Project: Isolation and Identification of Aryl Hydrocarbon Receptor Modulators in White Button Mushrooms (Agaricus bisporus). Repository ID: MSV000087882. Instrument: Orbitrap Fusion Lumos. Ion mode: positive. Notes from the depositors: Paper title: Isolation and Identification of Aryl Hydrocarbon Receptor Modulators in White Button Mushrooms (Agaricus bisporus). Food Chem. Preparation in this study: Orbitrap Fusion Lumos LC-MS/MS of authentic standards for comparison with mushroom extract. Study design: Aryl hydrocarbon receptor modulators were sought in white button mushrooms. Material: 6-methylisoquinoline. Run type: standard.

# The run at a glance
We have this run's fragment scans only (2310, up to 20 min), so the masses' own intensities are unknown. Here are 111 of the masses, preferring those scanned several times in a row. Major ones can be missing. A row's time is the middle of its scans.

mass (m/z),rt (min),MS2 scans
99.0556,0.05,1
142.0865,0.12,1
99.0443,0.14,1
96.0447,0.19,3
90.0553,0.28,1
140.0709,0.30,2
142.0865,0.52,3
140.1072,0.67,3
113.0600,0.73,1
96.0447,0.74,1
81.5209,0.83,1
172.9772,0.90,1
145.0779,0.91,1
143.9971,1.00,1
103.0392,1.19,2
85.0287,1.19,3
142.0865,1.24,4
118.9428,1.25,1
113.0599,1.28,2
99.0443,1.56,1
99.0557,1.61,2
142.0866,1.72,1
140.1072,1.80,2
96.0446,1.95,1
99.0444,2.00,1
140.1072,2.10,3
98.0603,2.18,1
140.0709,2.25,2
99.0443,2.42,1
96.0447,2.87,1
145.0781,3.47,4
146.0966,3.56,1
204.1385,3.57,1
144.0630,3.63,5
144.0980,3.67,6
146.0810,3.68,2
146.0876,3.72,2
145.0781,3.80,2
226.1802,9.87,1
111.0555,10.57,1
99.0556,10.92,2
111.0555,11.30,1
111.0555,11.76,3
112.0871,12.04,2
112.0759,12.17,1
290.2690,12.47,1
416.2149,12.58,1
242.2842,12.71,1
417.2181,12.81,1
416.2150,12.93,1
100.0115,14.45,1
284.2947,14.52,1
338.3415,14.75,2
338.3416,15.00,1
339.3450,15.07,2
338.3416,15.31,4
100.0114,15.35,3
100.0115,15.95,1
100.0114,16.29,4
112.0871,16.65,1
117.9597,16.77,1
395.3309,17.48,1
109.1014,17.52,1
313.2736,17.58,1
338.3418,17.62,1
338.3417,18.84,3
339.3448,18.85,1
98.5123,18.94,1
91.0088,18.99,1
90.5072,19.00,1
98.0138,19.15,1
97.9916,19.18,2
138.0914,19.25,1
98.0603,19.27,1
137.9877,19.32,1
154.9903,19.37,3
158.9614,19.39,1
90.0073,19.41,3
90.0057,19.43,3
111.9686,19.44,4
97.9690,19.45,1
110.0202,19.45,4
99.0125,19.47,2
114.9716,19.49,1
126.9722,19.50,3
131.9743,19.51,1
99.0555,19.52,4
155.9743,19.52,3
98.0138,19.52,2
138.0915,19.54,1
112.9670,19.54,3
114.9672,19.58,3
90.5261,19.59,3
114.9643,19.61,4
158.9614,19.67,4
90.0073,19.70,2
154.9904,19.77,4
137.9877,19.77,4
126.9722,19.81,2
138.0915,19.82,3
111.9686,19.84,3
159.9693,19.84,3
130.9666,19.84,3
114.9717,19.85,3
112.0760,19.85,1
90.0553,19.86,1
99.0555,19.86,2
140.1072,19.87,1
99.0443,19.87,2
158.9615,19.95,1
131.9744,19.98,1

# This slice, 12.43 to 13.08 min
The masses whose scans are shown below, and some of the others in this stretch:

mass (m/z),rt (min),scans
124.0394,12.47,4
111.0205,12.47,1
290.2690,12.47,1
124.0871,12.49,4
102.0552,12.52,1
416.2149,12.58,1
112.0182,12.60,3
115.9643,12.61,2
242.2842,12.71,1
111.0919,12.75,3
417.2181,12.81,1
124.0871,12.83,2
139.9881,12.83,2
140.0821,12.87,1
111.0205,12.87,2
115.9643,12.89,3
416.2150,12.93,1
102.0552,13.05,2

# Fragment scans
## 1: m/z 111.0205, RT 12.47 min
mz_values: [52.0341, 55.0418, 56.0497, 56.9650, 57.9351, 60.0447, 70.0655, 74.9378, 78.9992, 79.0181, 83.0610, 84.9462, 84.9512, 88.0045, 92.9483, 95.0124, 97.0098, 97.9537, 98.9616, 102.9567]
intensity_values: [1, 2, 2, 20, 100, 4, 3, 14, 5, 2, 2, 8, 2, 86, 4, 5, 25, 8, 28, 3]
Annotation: Reads as inorganic or metal-containing ion.

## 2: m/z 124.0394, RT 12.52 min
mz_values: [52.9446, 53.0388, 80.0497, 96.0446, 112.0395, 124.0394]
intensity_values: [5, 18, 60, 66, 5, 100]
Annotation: Likely nicotinic acid, O=C(O)c1cccnc1 (C6H5NO2, [M+H]+). Class: Pyridines and derivatives.
Candidates for C6H5NO2 [M+H]+, with the chance of each:
  nicotinic acid, O=C(O)c1cccnc1: 74%
  Isonicotinic acid, O=C(O)c1ccncc1: 7%
  1,4-dihydrofuro[3,4-b]pyrrol-6-one, O=C1OCc2cc[nH]c21: 3%
  other: 16%
Fragment ions:
  124.0394 C6H6NO2+ (precursor)
  96.0446 C5H6NO+ loss of CO
  80.0497 C5H6N+ loss of CO2
  53.0388 C4H5+ loss of C2HNO2

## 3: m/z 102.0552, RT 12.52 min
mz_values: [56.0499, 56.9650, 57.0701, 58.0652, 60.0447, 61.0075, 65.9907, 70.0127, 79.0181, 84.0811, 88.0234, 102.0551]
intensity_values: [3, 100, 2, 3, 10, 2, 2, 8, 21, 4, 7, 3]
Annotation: Tentative composition C4H8NO2+. Much of the strong signal is not assigned to this ion.

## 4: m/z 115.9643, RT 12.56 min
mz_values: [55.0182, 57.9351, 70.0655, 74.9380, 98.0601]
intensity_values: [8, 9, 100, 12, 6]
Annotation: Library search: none. Formula: undetermined.

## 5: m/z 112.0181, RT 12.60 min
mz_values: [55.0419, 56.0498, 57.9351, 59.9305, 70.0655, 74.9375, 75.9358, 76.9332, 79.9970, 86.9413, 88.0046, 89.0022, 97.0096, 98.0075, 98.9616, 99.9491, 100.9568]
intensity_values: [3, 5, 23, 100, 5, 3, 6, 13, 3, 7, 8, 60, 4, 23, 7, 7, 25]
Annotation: Reads as inorganic or metal-containing ion.

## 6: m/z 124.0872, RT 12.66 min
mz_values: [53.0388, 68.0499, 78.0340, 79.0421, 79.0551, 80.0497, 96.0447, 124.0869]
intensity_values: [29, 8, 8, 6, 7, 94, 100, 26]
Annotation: Ion C6H10N3+, likely [M+H]+ of C6H9N3; structure open.
Candidates for C6H9N3 [M+H]+, with the chance of each:
  benzene-1,3,5-triamine, Nc1cc(N)cc(N)c1: 12%
  2,5-dimethylpyrimidin-4-amine, Cc1ncc(C)c(N)n1: 5%
  2-amino-4,6-dimethylpyrimidine, Cc1cc(C)nc(N)n1: 4%
  other: 79%
Fragment ions:
  124.0869 C6H10N3+ (precursor)
  80.0497 C5H6N+ loss of CH4N2
  78.0340 C5H4N+ loss of CH6N2
  68.0499 C4H6N+ loss of C2H4N2
  53.0388 C4H5+ loss of C2H5N3

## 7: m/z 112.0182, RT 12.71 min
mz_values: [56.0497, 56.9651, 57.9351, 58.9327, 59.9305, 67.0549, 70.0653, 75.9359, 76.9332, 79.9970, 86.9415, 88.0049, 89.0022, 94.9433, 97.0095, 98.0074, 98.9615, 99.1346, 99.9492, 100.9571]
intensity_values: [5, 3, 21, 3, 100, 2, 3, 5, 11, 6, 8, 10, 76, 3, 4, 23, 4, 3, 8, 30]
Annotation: Reads as inorganic or metal-containing ion.

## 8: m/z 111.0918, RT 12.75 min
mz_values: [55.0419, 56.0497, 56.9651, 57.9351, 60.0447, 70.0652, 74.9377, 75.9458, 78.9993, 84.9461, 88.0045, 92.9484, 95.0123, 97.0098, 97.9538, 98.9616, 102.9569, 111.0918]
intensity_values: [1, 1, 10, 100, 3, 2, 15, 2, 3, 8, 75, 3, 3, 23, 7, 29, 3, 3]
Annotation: Tentative composition C6H11N2+. A better scan would help confirm this. Much of the strong signal is not assigned to this ion.

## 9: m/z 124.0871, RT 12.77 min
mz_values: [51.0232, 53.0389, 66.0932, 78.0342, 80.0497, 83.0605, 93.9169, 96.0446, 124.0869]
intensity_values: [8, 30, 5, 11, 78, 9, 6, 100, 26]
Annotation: Ion C6H10N3+, likely [M+H]+ of C6H9N3; structure open.
Candidates for C6H9N3 [M+H]+, with the chance of each:
  benzene-1,3,5-triamine, Nc1cc(N)cc(N)c1: 12%
  2,5-dimethylpyrimidin-4-amine, Cc1ncc(C)c(N)n1: 5%
  2-amino-4,6-dimethylpyrimidine, Cc1cc(C)nc(N)n1: 4%
  other: 79%
Fragment ions:
  124.0869 C6H10N3+ (precursor)
  83.0605 C4H7N2+ loss of C2H3N
  80.0497 C5H6N+ loss of CH4N2
  78.0342 C5H4N+ loss of CH6N2
  53.0389 C4H5+ loss of C2H5N3
  51.0232 C4H3+ loss of C2H7N3

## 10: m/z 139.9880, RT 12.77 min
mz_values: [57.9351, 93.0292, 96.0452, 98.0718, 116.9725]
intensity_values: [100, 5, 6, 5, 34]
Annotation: Reads as inorganic or metal-containing ion.

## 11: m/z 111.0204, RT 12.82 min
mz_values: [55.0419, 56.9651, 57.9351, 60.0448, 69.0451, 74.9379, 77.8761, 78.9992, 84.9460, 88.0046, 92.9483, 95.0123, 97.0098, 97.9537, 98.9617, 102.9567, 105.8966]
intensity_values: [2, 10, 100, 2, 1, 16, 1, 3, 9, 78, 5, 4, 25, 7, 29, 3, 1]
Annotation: Reads as inorganic or metal-containing ion.

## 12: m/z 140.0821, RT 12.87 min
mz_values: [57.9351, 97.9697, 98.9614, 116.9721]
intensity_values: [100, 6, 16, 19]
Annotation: Ion C6H10N3O+, likely [M+H]+ of C6H9N3O; structure open. Much of the strong signal is not assigned to this ion.

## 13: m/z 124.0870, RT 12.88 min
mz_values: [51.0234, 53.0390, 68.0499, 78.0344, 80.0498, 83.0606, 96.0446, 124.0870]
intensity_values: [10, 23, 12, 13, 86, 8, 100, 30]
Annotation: Ion C6H10N3+, likely [M+H]+ of C6H9N3; structure open.
Candidates for C6H9N3 [M+H]+, with the chance of each:
  benzene-1,3,5-triamine, Nc1cc(N)cc(N)c1: 12%
  2,5-dimethylpyrimidin-4-amine, Cc1ncc(C)c(N)n1: 5%
  2-amino-4,6-dimethylpyrimidine, Cc1cc(C)nc(N)n1: 4%
  other: 79%
Fragment ions:
  124.0870 C6H10N3+ (precursor)
  83.0606 C4H7N2+ loss of C2H3N
  80.0498 C5H6N+ loss of CH4N2
  78.0344 C5H4N+ loss of CH6N2
  68.0499 C4H6N+ loss of C2H4N2
  53.0390 C4H5+ loss of C2H5N3
  51.0234 C4H3+ loss of C2H7N3

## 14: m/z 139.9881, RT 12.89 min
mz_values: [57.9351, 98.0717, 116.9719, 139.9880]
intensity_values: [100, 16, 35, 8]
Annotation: Reads as inorganic or metal-containing ion.

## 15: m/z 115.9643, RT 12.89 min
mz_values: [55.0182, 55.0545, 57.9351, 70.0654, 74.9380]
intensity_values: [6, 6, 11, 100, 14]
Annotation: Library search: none. Formula: undetermined.

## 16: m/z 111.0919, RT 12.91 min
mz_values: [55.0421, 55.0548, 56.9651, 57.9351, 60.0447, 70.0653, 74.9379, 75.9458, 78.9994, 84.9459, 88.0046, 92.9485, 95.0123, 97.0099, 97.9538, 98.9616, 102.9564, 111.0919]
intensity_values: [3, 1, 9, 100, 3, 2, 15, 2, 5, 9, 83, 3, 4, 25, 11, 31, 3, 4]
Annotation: Tentative composition C6H11N2+. A better scan would help confirm this. Much of the strong signal is not assigned to this ion.

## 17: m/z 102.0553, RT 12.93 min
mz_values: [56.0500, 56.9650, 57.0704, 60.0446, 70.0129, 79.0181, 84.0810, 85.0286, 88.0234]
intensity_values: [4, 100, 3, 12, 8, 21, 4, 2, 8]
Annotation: Tentative composition C4H8NO2+. Much of the strong signal is not assigned to this ion.

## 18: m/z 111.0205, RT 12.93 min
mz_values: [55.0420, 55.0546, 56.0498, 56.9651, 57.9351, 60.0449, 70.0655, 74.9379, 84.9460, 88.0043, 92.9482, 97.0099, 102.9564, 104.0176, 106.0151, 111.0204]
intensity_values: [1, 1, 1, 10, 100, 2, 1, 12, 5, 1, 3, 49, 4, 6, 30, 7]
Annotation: Reads as inorganic or metal-containing ion. A better scan would help confirm this.

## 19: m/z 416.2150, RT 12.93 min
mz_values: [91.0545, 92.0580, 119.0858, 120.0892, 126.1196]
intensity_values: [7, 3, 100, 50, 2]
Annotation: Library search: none. Formula: undetermined. Fragments with one fitting formula: 119.0858 C9H11+, 91.0545 C7H7+.

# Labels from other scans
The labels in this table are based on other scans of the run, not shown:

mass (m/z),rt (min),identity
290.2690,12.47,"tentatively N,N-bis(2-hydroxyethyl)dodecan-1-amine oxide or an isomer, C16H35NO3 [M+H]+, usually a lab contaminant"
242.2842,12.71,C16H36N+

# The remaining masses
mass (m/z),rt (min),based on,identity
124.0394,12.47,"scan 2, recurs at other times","likely nicotinic acid, C6H5NO2 [M+H]+ (perhaps background, or a peak's tail)"
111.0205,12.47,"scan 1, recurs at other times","probably an inorganic or metal-containing ion (perhaps background, or a peak's tail)"
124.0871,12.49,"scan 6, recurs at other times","probably C6H9N3 [M+H]+ (perhaps background, or a peak's tail)"
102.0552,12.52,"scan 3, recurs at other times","tentatively C4H8NO2+ (the spectrum may be mixed) (perhaps background, or a peak's tail)"
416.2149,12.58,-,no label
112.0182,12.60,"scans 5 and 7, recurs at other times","probably an inorganic or metal-containing ion (perhaps background, or a peak's tail)"
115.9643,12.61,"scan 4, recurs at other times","no label (perhaps background, or a peak's tail)"
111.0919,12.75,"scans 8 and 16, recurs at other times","tentatively C6H11N2+ (the spectrum may be mixed) (perhaps background, or a peak's tail)"
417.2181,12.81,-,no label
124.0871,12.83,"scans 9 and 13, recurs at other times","probably C6H9N3 [M+H]+ (perhaps background, or a peak's tail)"
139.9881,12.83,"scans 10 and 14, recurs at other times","probably an inorganic or metal-containing ion (perhaps background, or a peak's tail)"
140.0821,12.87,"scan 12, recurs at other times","probably C6H9N3O [M+H]+ (the spectrum may be mixed) (perhaps background, or a peak's tail)"
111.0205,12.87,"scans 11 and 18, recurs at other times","probably an inorganic or metal-containing ion (perhaps background, or a peak's tail)"
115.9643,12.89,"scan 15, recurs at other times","no label (perhaps background, or a peak's tail)"
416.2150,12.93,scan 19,no label
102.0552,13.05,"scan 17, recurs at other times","tentatively C4H8NO2+ (the spectrum may be mixed) (perhaps background, or a peak's tail)"